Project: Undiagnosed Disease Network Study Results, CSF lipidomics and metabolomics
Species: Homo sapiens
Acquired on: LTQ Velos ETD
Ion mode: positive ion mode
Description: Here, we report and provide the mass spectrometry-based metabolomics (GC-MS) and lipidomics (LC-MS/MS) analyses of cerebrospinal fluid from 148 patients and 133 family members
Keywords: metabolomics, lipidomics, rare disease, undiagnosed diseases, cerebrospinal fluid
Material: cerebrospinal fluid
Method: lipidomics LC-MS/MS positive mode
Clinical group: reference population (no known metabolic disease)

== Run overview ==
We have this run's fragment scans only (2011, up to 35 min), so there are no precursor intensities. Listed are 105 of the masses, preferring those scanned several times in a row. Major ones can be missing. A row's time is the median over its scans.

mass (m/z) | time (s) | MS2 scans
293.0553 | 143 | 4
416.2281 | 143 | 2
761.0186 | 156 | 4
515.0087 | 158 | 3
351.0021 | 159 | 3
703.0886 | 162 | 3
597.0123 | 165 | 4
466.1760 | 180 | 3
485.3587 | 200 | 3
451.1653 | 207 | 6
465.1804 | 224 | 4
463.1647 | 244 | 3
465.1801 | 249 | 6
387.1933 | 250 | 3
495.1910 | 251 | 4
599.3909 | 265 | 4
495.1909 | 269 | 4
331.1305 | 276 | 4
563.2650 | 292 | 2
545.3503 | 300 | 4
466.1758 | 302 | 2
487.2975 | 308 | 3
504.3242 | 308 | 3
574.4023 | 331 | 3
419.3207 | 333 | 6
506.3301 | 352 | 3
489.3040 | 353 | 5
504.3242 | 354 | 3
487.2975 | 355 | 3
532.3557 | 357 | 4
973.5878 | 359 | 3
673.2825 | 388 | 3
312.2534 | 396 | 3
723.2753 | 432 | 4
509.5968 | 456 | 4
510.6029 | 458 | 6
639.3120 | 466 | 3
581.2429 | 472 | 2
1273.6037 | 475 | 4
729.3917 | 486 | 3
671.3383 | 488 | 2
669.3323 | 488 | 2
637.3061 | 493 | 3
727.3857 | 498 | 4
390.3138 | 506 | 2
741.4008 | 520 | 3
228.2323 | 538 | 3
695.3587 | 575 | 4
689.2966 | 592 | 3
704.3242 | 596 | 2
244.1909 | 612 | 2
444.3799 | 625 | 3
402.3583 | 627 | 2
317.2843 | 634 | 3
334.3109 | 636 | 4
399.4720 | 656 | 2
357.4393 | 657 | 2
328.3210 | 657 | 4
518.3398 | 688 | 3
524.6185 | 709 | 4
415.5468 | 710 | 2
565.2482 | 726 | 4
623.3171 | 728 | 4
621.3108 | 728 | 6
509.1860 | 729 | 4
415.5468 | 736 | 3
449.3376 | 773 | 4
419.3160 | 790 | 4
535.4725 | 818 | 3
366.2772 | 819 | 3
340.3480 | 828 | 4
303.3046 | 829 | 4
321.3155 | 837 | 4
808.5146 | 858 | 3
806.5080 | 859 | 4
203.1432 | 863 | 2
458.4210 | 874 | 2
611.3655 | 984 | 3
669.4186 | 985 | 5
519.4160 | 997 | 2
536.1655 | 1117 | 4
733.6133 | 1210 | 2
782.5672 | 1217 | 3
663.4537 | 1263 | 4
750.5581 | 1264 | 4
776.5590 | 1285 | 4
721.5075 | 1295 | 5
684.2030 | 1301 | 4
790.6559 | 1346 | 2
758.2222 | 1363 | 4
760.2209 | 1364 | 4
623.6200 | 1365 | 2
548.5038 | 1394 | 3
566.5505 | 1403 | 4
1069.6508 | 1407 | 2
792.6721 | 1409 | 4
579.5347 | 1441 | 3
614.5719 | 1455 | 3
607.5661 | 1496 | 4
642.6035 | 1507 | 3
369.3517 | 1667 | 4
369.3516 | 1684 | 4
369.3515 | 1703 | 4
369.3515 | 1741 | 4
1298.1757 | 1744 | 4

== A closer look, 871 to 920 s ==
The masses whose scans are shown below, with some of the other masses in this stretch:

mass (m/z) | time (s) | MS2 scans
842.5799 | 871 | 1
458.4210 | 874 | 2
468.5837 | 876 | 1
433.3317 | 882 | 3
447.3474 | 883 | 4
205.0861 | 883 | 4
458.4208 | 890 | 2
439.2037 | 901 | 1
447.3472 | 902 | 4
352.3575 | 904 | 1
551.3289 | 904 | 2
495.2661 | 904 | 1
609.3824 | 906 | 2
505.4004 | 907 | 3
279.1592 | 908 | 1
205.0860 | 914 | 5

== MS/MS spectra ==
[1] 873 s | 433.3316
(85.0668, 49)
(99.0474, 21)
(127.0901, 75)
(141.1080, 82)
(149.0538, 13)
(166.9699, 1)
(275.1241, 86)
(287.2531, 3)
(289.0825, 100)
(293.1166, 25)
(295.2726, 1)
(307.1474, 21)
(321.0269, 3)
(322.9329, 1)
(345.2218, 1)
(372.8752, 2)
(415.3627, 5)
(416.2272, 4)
Ion formula probably C27H45O4+. This scan alone may not settle the call. Some main peaks are unassigned, so the spectrum may be mixed.

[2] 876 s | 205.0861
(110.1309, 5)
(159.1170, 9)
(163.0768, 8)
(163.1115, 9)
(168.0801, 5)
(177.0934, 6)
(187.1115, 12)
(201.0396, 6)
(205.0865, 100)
Ion formula probably C12H13O3+. This scan alone may not settle the call.

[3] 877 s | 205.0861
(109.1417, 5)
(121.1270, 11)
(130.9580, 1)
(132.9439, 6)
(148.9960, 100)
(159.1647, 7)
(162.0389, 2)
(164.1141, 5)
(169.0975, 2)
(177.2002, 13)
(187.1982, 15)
Ion formula probably C12H13O3+. This scan alone may not settle the call. Some main peaks are unassigned, so the spectrum may be mixed.

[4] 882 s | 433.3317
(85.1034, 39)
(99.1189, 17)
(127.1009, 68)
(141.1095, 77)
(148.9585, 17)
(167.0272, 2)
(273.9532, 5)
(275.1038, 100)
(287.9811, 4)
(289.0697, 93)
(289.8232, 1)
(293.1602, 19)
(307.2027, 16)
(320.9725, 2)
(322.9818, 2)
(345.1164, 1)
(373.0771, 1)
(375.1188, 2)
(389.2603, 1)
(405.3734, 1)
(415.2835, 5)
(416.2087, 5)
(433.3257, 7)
Ion formula probably C27H45O4+. This scan alone may not settle the call. Some main peaks are unassigned, so the spectrum may be mixed.

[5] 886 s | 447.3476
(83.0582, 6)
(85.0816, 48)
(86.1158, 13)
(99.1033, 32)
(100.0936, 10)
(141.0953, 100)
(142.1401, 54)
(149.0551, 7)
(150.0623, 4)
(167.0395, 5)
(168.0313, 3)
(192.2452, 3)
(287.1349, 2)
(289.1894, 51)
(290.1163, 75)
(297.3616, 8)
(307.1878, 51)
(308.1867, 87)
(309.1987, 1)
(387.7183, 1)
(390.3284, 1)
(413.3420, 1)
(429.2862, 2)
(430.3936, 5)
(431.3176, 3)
Ion formula probably C28H47O4+. Some main peaks are unassigned, so the spectrum may be mixed.

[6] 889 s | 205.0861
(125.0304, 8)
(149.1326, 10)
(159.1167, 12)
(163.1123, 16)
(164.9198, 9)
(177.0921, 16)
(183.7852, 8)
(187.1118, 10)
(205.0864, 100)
Ion formula probably C12H13O3+. This scan alone may not settle the call.

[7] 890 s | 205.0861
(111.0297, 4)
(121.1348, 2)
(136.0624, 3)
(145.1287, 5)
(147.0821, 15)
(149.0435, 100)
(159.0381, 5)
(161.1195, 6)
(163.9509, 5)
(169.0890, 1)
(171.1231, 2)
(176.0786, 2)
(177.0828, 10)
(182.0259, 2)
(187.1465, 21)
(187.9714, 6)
Ion formula probably C12H13O3+. This scan alone may not settle the call. Some main peaks are unassigned, so the spectrum may be mixed.

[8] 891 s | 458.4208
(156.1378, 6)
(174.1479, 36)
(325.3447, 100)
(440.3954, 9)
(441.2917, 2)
Ion formula probably C27H56NO4+. This scan alone may not settle the call.

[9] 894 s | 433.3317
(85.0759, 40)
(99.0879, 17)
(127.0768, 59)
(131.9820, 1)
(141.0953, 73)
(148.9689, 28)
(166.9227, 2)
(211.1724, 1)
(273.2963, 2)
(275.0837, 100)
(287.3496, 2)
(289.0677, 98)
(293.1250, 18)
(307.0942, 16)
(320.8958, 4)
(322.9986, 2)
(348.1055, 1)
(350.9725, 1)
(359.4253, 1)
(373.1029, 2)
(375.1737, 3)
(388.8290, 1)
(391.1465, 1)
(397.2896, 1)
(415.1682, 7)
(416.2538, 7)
Ion formula probably C27H45O4+. This scan alone may not settle the call. Some main peaks are unassigned, so the spectrum may be mixed.

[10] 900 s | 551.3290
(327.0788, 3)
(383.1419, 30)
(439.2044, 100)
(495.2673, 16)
Tentatively bis(2,4-ditert-butylphenyl) phenyl phosphate, CC(C)(C)c1ccc(OP(=O)(Oc2ccccc2)Oc2ccc(C(C)(C)C)cc2C(C)(C)C)c(C(C)(C)C)c1 (C34H47O4P, [M+H]+). Estimated probability 0.55. Class: Organic phosphoric acids and derivatives.
Peak formulas, by exact mass: 383.1419 C22H24O4P+; 439.2044 C26H32O4P+; 495.2673 C30H40O4P+ loss of C4H8
Candidates for C34H47O4P [M+H]+, with the chance of each: 0.55 bis(2,4-ditert-butylphenyl) phenyl phosphate, CC(C)(C)c1ccc(OP(=O)(Oc2ccccc2)Oc2ccc(C(C)(C)C)cc2C(C)(C)C)c(C(C)(C)C)c1; 0.45 other

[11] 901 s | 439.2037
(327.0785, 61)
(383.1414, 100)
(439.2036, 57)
Likely formula C26H31O4P ([M+H]+, ion C26H32O4P+). Estimated probability 0.78.
Peak formulas, by exact mass: 327.0785 C18H16O4P+; 383.1414 C22H24O4P+ loss of C4H8; 439.2036 precursor

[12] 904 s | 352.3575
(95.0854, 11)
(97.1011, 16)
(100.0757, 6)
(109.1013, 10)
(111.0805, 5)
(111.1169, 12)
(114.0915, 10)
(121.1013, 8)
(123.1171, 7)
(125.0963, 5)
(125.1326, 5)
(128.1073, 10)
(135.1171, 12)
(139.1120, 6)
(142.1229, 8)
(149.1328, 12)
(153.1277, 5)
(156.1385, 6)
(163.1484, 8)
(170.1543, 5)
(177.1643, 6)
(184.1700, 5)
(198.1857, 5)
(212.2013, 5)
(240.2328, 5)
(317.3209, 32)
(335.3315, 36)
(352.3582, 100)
Tentatively the lipid FA 23:1 amide (C23H45NO, [M+H]+). Estimated probability 0.52.
Peak formulas, by exact mass: 95.0854 C7H11+; 97.1011 C7H13+; 100.0757 C5H10NO+; 109.1013 C8H13+; 111.0805 C7H11O+; 111.1169 C8H15+; 114.0915 C6H12NO+; 121.1013 C9H13+; 123.1171 C9H15+; 125.0963 C8H13O+; 125.1326 C9H17+; 128.1073 C7H14NO+; 135.1171 C10H15+; 139.1120 C9H15O+; 142.1229 C8H16NO+; 149.1328 C11H17+; 153.1277 C10H17O+; 156.1385 C9H18NO+; 163.1484 C12H19+; 170.1543 C10H20NO+; 177.1643 C13H21+; 184.1700 C11H22NO+; 198.1857 C12H24NO+; 212.2013 C13H26NO+; 240.2328 C15H30NO+; 317.3209 C23H41+ loss of H2O + NH3; 335.3315 C23H43O+ loss of NH3; 352.3582 precursor

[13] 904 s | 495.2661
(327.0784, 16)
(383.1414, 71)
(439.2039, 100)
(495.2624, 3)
Tentatively tris(4-tert-butylphenyl) phosphate, CC(C)(C)c1ccc(OP(=O)(Oc2ccc(C(C)(C)C)cc2)Oc2ccc(C(C)(C)C)cc2)cc1 (C30H39O4P, [M+H]+). Estimated probability 0.53. Class: Organic phosphoric acids and derivatives.
Peak formulas, by exact mass: 327.0784 C18H16O4P+; 383.1414 C22H24O4P+; 439.2039 C26H32O4P+ loss of C4H8; 495.2624 precursor
Candidates for C30H39O4P [M+H]+, with the chance of each: 0.53 tris(4-tert-butylphenyl) phosphate, CC(C)(C)c1ccc(OP(=O)(Oc2ccc(C(C)(C)C)cc2)Oc2ccc(C(C)(C)C)cc2)cc1; 0.09 Tris(tert-butylphenyl) phosphate, CC(C)(C)c1ccccc1OP(=O)(Oc1ccccc1C(C)(C)C)Oc1ccccc1C(C)(C)C; 0.06 tris[4-(2-methylpropyl)phenyl] phosphate, CC(C)Cc1ccc(OP(=O)(Oc2ccc(CC(C)C)cc2)Oc2ccc(CC(C)C)cc2)cc1; 0.32 other

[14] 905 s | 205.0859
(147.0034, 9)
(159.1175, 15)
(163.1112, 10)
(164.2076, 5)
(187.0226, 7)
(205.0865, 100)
Ion formula probably C12H13O3+. This scan alone may not settle the call.

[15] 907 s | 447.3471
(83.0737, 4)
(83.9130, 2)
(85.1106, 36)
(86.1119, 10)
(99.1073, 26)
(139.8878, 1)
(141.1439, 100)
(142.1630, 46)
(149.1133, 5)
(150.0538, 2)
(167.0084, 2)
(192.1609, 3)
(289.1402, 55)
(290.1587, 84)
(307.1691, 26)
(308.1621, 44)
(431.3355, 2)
Ion formula probably C28H47O4+. This scan alone may not settle the call. Some main peaks are unassigned, so the spectrum may be mixed.

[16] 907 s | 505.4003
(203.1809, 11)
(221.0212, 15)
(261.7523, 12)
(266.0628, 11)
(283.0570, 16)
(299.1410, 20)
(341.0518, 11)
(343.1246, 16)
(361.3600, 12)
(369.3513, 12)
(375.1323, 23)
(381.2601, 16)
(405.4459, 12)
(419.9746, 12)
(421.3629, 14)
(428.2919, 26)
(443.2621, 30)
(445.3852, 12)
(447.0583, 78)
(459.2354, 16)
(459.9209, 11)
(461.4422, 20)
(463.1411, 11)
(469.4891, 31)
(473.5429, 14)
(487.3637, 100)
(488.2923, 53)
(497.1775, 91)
Ion formula probably C30H53N2O4+. This scan alone may not settle the call. Some main peaks are unassigned, so the spectrum may be mixed.

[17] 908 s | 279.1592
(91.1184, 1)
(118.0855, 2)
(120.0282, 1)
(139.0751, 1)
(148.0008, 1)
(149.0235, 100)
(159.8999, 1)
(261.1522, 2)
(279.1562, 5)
Likely formula C16H22O4 ([M+H]+, ion C16H23O4+). Estimated probability 0.88. Class: Benzene and substituted derivatives.
Peak formulas, by exact mass: 149.0235 C8H5O3+; 279.1562 precursor

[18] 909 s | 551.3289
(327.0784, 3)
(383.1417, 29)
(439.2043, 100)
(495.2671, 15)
Tentatively bis(2,4-ditert-butylphenyl) phenyl phosphate, CC(C)(C)c1ccc(OP(=O)(Oc2ccccc2)Oc2ccc(C(C)(C)C)cc2C(C)(C)C)c(C(C)(C)C)c1 (C34H47O4P, [M+H]+). Estimated probability 0.55.
Peak formulas, by exact mass: 383.1417 C22H24O4P+; 439.2043 C26H32O4P+; 495.2671 C30H40O4P+ loss of C4H8
Candidates for C34H47O4P [M+H]+, with the chance of each: 0.55 bis(2,4-ditert-butylphenyl) phenyl phosphate, CC(C)(C)c1ccc(OP(=O)(Oc2ccccc2)Oc2ccc(C(C)(C)C)cc2C(C)(C)C)c(C(C)(C)C)c1; 0.45 other

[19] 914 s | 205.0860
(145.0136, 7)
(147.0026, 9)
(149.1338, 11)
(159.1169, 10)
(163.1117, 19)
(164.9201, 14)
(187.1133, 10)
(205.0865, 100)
Ion formula probably C12H13O3+. This scan alone may not settle the call.

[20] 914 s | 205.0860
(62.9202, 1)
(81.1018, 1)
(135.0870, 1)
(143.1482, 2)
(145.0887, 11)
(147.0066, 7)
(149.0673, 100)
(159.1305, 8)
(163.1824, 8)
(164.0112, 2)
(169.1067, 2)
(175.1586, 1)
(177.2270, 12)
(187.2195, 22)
Ion formula probably C12H13O3+. This scan alone may not settle the call. Some main peaks are unassigned, so the spectrum may be mixed.

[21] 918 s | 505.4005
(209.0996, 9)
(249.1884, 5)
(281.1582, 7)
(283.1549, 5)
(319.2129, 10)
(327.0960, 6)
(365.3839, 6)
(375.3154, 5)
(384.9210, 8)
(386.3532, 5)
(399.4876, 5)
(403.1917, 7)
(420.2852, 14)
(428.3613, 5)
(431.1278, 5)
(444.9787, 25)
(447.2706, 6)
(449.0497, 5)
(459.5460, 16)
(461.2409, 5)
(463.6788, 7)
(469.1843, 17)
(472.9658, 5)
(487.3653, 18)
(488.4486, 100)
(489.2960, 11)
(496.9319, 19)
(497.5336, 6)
Ion formula probably C30H53N2O4+. This scan alone may not settle the call. Some main peaks are unassigned, so the spectrum may be mixed.

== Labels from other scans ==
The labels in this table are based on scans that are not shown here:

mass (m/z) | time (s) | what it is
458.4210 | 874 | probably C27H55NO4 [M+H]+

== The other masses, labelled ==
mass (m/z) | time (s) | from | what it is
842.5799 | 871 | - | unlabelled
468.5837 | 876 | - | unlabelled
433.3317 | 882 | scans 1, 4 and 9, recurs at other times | tentatively C27H45O4+ (the spectrum may be mixed) (perhaps background, or a peak's tail)
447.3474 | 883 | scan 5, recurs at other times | tentatively C28H47O4+ (the spectrum may be mixed) (perhaps background, or a peak's tail)
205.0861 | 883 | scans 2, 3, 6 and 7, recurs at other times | tentatively C12H13O3+ (perhaps background, or a peak's tail)
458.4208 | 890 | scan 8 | tentatively C27H56NO4+
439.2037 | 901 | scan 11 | probably C26H31O4P [M+H]+
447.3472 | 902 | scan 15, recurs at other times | tentatively C28H47O4+ (the spectrum may be mixed) (perhaps background, or a peak's tail)
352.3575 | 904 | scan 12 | tentatively FA 23:1 amide, C23H45NO [M+H]+, usually a lab contaminant
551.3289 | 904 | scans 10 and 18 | tentatively bis(2,4-ditert-butylphenyl) phenyl phosphate, C34H47O4P [M+H]+, usually a lab contaminant
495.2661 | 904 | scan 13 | tentatively tris(4-tert-butylphenyl) phosphate, C30H39O4P [M+H]+, usually a lab contaminant
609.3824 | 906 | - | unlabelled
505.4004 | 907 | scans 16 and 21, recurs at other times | tentatively C30H53N2O4+ (the spectrum may be mixed) (perhaps background, or a peak's tail)
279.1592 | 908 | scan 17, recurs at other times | probably C16H22O4 [M+H]+ (perhaps background, or a peak's tail)
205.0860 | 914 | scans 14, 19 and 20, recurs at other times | tentatively C12H13O3+ (perhaps background, or a peak's tail)